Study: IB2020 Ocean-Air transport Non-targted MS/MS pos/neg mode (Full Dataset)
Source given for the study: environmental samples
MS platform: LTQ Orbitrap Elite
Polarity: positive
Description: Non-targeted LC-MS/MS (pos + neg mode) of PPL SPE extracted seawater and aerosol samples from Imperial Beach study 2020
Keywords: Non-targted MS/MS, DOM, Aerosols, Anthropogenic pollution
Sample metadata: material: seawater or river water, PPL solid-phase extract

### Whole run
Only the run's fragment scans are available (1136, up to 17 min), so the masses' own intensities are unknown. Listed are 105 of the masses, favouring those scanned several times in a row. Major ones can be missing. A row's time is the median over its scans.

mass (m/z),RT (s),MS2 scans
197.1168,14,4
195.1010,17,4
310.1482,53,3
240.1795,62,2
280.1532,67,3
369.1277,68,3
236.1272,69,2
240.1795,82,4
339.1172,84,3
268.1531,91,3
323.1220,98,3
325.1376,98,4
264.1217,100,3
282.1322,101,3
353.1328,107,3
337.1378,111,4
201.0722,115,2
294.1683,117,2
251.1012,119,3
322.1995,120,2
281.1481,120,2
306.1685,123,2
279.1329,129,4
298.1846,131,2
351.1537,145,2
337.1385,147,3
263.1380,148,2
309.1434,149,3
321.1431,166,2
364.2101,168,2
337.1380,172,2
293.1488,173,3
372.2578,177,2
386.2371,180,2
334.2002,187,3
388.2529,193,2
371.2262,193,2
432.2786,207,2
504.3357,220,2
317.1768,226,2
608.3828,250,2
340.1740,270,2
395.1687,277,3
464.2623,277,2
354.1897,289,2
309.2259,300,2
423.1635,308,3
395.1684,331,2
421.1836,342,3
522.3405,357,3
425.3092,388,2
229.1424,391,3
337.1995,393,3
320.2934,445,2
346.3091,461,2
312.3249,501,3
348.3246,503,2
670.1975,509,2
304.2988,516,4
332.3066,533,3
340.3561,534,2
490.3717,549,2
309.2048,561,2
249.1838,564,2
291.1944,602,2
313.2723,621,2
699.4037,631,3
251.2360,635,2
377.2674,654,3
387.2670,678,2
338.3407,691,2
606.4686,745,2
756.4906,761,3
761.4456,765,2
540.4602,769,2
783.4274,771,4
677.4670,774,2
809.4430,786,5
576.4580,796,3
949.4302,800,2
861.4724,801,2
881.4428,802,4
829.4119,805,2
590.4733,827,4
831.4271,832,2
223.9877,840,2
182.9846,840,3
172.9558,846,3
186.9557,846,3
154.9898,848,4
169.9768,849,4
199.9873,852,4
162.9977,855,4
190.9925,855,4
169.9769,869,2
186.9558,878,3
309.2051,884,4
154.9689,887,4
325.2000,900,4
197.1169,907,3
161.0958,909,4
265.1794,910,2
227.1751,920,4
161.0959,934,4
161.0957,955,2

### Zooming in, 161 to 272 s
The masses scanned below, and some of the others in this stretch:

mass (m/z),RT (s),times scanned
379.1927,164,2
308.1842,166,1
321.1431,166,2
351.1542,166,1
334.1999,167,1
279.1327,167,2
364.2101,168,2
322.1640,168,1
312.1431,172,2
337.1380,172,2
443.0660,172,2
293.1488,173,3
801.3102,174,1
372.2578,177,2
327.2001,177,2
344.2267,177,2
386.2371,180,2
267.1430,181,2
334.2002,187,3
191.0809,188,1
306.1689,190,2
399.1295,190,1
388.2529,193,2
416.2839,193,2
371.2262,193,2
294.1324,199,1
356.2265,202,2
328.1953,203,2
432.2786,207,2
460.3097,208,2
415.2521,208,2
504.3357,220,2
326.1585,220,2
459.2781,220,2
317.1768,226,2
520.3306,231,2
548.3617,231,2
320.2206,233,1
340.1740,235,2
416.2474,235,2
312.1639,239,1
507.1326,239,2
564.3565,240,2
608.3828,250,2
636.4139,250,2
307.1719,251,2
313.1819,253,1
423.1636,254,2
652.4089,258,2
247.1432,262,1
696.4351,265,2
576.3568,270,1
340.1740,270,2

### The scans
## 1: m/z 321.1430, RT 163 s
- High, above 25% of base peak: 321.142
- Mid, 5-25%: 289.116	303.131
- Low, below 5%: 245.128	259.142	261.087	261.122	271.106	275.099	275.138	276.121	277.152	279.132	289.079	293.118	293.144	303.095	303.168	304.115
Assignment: Composition C16H21N2O5+; not identified further. Confidence 1.00.
Annotated peaks:
- 321.142: C16H21N2O5+ (precursor)
- 304.115: C16H18NO5+ loss of NH3
- 303.131: C16H19N2O4+ loss of H2O
- 289.116: C15H17N2O4+ loss of CH4O
- 279.132: C14H19N2O4+ loss of C2H2O
- 276.121: C15H18NO4+ loss of CH3NO
- 271.106: C15H15N2O3+
- 261.122: C14H17N2O3+ loss of C2H4O2
- 259.142: C15H19N2O2+ loss of CH2O3

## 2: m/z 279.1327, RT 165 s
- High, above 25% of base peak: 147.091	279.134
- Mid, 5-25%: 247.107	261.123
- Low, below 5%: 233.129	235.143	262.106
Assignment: Mass differences fit C5H8O4 to 147.091. Ranked ion formulas (unconfirmed): C14H19N2O4+ 0.96. Top candidate: [M+H]+ of C14H18N2O4. Under C14H19N2O4+: fragment formulas: 247.107 C13H15N2O3+, 147.091 C9H11N2+.

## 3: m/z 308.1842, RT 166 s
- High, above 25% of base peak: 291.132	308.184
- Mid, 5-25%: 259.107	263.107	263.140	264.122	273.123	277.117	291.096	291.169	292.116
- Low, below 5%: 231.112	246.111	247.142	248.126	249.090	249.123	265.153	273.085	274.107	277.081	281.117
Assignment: Reads as metal adduct ion. Confidence 0.80.

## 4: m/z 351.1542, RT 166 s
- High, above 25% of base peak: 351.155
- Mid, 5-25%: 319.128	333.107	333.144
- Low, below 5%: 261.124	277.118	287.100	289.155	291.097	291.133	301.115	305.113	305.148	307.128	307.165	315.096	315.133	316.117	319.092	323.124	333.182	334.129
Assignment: Mass differences fit 2 H2O to 315.133, CH2O2 to 305.148, C2H6O to 305.113, C2H4O2 to 291.133.

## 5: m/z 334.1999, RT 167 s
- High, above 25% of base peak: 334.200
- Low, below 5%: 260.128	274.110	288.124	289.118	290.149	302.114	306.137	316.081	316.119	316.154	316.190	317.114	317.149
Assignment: Tentative composition C19H28NO4+.

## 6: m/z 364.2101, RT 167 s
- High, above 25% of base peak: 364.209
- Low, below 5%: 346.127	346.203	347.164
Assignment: Composition C20H30NO5+; not identified further. This scan alone may not settle the call.

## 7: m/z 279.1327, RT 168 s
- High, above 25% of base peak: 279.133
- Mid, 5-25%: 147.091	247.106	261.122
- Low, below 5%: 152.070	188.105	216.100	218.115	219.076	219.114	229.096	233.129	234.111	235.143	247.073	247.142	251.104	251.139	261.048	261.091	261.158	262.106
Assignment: Likely formula C14H18N2O4 ([M+H]+, ion C14H19N2O4+). Confidence 0.77.
Annotated peaks:
- 279.133: C14H19N2O4+ (precursor)
- 262.106: C14H16NO4+ loss of NH3
- 261.122: C14H17N2O3+ loss of H2O
- 247.106: C13H15N2O3+ loss of CH4O
- 235.143: C13H19N2O2+ loss of CO2
- 234.111: C13H16NO3+ loss of CH3NO
- 229.096: C13H13N2O2+
- 219.076: C11H11N2O3+ loss of C3H8O
- 218.115: C13H16NO2+ loss of CH3NO2
- 216.100: C13H14NO2+ loss of CH5NO2
- 188.105: C12H14NO+ loss of C2H5NO3
- 152.070: C8H10NO2+
- 147.091: C9H11N2+

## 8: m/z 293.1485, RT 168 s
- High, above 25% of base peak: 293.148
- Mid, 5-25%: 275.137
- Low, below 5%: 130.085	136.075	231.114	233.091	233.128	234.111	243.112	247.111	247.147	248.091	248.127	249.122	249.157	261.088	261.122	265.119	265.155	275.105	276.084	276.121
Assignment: Tentative composition C15H21N2O4+. Confidence 0.84.
Annotated peaks:
- 293.148: C15H21N2O4+ (precursor)
- 276.121: C15H18NO4+ loss of NH3
- 275.137: C15H19N2O3+ loss of H2O
- 261.122: C14H17N2O3+ loss of CH4O
- 249.157: C14H21N2O2+ loss of CO2
- 249.122: C13H17N2O3+ loss of C2H4O
- 248.127: C14H18NO3+ loss of CH3NO
- 248.091: C13H14NO4+ loss of C2H7N
- 243.112: C14H15N2O2+
- 234.111: C13H16NO3+ loss of C2H5NO
- 233.091: C12H13N2O3+ loss of C3H8O
- 136.075: C8H10NO+
- 130.085: C6H12NO2+

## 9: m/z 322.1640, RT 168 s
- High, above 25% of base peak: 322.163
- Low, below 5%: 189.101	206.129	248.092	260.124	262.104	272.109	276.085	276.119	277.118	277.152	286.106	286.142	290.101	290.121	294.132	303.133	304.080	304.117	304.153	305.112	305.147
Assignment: Tentative composition C17H24NO5+. Another ion of the same compound would help confirm this.

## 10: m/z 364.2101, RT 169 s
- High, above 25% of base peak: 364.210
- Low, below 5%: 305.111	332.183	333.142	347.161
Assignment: Composition C20H30NO5+; not identified further. This scan alone may not settle the call.

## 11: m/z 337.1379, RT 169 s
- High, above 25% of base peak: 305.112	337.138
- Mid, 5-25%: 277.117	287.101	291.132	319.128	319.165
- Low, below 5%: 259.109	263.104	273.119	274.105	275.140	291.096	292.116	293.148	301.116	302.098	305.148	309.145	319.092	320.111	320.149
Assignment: Tentative composition C16H21N2O6+. Confidence 0.81.
Annotated peaks:
- 337.138: C16H21N2O6+ (precursor)
- 320.111: C16H18NO6+ loss of NH3
- 305.112: C15H17N2O5+ loss of CH4O
- 301.116: C16H17N2O4+ loss of 2 H2O
- 293.148: C15H21N2O4+ loss of CO2
- 292.116: C15H18NO5+ loss of CH3NO
- 291.132: C15H19N2O4+ loss of CH2O2
- 291.096: C14H15N2O5+ loss of C2H6O
- 287.101: C15H15N2O4+
- 274.105: C15H16NO4+ loss of CH5NO2

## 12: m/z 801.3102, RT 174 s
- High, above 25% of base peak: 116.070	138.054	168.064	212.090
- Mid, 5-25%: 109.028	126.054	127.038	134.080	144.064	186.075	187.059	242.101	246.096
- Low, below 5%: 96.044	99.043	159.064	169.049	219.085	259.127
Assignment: Tentative composition C32H53N2O21+. Confidence 0.65.
Annotated peaks:
- 259.127: C11H19N2O5+
- 246.096: C10H16NO6+
- 242.101: C11H16NO5+
- 219.085: C9H15O6+
- 212.090: C10H14NO4+
- 187.059: C8H11O5+
- 186.075: C8H12NO4+
- 168.064: C8H10NO3+
- 144.064: C6H10NO3+
- 138.054: C7H8NO2+
- 134.080: C5H12NO3+
- 127.038: C6H7O3+
- 126.054: C6H8NO2+
- 116.070: C5H10NO2+
- 109.028: C6H5O2+

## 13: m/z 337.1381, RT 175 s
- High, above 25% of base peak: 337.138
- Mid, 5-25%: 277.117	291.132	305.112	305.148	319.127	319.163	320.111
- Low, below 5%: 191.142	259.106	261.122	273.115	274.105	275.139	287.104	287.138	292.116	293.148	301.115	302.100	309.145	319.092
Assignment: Tentative composition C16H21N2O6+. Confidence 0.81.
Annotated peaks:
- 337.138: C16H21N2O6+ (precursor)
- 320.111: C16H18NO6+ loss of NH3
- 319.127: C16H19N2O5+ loss of H2O
- 305.112: C15H17N2O5+ loss of CH4O
- 302.100: C16H16NO5+ loss of H2O + NH3
- 293.148: C15H21N2O4+ loss of CO2
- 292.116: C15H18NO5+ loss of CH3NO
- 291.132: C15H19N2O4+ loss of CH2O2
- 277.117: C14H17N2O4+ loss of C2H4O2
- 274.105: C15H16NO4+ loss of CH5NO2
- 261.122: C14H17N2O3+ loss of C2H4O3
- 259.106: C14H15N2O3+ loss of C2H6O3
- 191.142: C13H19O+

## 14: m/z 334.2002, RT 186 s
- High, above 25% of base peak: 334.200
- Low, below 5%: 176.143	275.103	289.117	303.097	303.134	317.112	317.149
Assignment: Composition C19H28NO4+; not identified further. This scan alone may not settle the call.

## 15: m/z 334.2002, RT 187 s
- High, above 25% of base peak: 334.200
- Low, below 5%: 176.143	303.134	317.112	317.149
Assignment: Composition C19H28NO4+; not identified further. This scan alone may not settle the call.

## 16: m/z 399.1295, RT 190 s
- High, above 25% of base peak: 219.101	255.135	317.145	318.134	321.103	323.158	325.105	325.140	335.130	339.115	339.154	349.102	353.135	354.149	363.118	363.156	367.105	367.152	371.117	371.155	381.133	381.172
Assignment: Unassigned.

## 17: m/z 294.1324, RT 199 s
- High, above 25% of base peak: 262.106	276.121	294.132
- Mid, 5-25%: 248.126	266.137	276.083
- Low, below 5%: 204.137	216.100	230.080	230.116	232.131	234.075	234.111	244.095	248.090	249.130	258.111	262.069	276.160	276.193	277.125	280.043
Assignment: Likely formula C15H19NO5 ([M+H]+, ion C15H20NO5+). Confidence 0.85.
Annotated peaks:
- 294.132: C15H20NO5+ (precursor)
- 276.121: C15H18NO4+ loss of H2O
- 266.137: C14H20NO4+ loss of CO
- 262.106: C14H16NO4+ loss of CH4O
- 258.111: C15H16NO3+ loss of 2 H2O
- 248.126: C14H18NO3+ loss of CH2O2
- 248.090: C13H14NO4+ loss of C2H6O
- 244.095: C14H14NO3+
- 234.111: C13H16NO3+ loss of C2H4O2
- 234.075: C12H12NO4+ loss of C3H8O
- 232.131: C14H18NO2+ loss of CH2O3
- 230.116: C14H16NO2+ loss of CH2O2 + H2O
- 230.080: C13H12NO3+
- 216.100: C13H14NO2+ loss of C2H6O3
- 204.137: C13H18NO+ loss of C2H2O4

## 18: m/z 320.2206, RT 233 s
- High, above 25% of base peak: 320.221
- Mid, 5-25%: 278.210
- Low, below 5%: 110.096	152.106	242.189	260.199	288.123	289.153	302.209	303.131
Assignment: Likely formula C19H29NO3 ([M+H]+, ion C19H30NO3+). Confidence 0.80.
Annotated peaks:
- 320.221: C19H30NO3+ (precursor)
- 302.209: C19H28NO2+ loss of H2O
- 278.210: C17H28NO2+ loss of C2H2O
- 260.199: C17H26NO+ loss of C2H4O2
- 242.189: C17H24N+ loss of C2H6O3
- 152.106: C9H14NO+
- 110.096: C7H12N+

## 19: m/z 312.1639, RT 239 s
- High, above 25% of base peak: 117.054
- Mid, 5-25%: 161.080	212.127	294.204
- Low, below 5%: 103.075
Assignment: Likely formula C12H22O8 ([M+NH4]+, ion C12H26NO8+). Confidence 0.99.
Structure candidates for C12H22O8 [M+NH4]+, most likely first:
- COC(=O)COCCOCCOCCOCC(=O)OC, p=23%
- CC(O)C(=O)OCCOCCOCCOC(=O)C(C)O, p=9%
- O=C(O)CCOCCOCCOCCOCCC(=O)O, p=9%
- COCC(=O)OCCOCCOCCOC(=O)COC, p=9%
- something else, p=50%
Annotated peaks:
- 212.127: C11H18NO3+
- 161.080: C7H13O4+
- 117.054: C5H9O3+
- 103.075: C5H11O2+

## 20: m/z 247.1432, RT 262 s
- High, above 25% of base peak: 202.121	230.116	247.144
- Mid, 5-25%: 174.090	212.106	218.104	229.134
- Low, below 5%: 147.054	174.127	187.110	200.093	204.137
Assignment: Composition C14H19N2O2+; not identified further. Confidence 1.00.
Annotated peaks:
- 247.144: C14H19N2O2+ (precursor)
- 230.116: C14H16NO2+ loss of NH3
- 212.106: C14H14NO+ loss of H2O + NH3
- 202.121: C13H16NO+ loss of CH3NO
- 174.090: C11H12NO+ loss of C3H7NO

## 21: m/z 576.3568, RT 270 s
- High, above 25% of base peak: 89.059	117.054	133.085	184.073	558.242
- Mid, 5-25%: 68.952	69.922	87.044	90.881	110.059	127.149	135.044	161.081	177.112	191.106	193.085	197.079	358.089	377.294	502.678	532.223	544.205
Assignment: Fragments with one fitting formula: 161.081 C8H9N4+, 133.085 C6H13O3+, 117.054 C5H9O3+, 110.059 C6H8NO+, 89.059 C4H9O2+, 87.044 C4H7O2+.

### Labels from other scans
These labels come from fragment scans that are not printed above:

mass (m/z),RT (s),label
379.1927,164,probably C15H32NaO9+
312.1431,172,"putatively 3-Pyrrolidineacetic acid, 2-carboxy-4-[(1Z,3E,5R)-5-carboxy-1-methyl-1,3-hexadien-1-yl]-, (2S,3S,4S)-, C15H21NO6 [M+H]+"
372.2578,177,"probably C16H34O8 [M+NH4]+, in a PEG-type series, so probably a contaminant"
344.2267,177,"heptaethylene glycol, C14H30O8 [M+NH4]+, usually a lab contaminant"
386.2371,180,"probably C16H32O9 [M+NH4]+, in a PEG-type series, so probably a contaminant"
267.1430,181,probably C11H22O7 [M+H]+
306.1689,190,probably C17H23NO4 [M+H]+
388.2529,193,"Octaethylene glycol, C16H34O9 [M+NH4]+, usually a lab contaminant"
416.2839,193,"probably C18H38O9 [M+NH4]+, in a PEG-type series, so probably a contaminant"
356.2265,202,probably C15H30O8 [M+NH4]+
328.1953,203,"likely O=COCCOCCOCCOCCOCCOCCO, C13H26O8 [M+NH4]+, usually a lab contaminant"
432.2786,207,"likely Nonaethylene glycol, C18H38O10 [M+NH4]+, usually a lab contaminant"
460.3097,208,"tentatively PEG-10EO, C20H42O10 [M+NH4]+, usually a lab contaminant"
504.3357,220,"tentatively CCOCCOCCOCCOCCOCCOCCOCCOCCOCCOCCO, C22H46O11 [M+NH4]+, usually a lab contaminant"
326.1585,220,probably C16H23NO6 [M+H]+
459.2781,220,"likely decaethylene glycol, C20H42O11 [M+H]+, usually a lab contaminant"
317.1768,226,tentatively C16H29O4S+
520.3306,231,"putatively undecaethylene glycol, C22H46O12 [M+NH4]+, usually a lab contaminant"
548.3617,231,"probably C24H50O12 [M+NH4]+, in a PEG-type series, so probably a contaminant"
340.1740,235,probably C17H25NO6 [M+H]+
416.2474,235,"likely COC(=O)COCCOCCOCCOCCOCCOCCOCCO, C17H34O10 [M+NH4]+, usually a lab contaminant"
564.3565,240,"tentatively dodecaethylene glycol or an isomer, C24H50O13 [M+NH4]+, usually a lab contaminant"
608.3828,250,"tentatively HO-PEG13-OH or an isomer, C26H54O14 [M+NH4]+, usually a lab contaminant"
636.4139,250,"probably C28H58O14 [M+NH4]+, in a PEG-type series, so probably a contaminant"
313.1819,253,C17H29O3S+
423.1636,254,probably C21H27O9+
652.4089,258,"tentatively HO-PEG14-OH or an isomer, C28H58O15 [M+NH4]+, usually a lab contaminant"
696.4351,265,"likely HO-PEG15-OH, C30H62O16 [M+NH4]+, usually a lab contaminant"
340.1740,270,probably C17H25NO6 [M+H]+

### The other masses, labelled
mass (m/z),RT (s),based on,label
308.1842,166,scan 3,probably a metal adduct ion
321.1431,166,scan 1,C16H21N2O5+
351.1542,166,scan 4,not assigned
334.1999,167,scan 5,tentatively C19H28NO4+
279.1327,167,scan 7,probably C14H18N2O4 [M+H]+
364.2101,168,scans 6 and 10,probably C20H30NO5+
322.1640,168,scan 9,tentatively C17H24NO5+
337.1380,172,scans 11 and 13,tentatively C16H21N2O6+
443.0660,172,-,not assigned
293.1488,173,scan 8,tentatively C15H21N2O4+
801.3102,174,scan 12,tentatively C32H53N2O21+
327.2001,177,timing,"probably [M+H]+ of the molecule that gives 344.2267 (heptaethylene glycol), usually a lab contaminant"
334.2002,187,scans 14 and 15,probably C19H28NO4+
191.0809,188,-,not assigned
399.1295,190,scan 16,not assigned
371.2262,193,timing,"probably [M+H]+ of the molecule that gives 388.2529 (Octaethylene glycol), usually a lab contaminant"
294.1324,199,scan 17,probably C15H19NO5 [M+H]+
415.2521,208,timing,"probably [M+H]+ of the molecule that gives 432.2786 (likely Nonaethylene glycol), usually a lab contaminant"
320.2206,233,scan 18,probably C19H29NO3 [M+H]+
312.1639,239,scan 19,probably C12H22O8 [M+NH4]+
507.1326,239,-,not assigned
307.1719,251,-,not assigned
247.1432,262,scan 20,C14H19N2O2+
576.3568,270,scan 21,not assigned

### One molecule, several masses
- At 177 s, 2 masses probably come from one molecule, heptaethylene glycol (C14H30O8), usually a lab contaminant: 344.2267 [M+NH4]+ and 327.2001 [M+H]+.
- At 193 s, 2 masses probably come from one molecule, Octaethylene glycol (C16H34O9), usually a lab contaminant: 388.2529 [M+NH4]+ and 371.2262 [M+H]+.
- At 207 s, 2 masses probably come from one molecule, likely Nonaethylene glycol (C18H38O10), usually a lab contaminant: 432.2786 [M+NH4]+ and 415.2521 [M+H]+.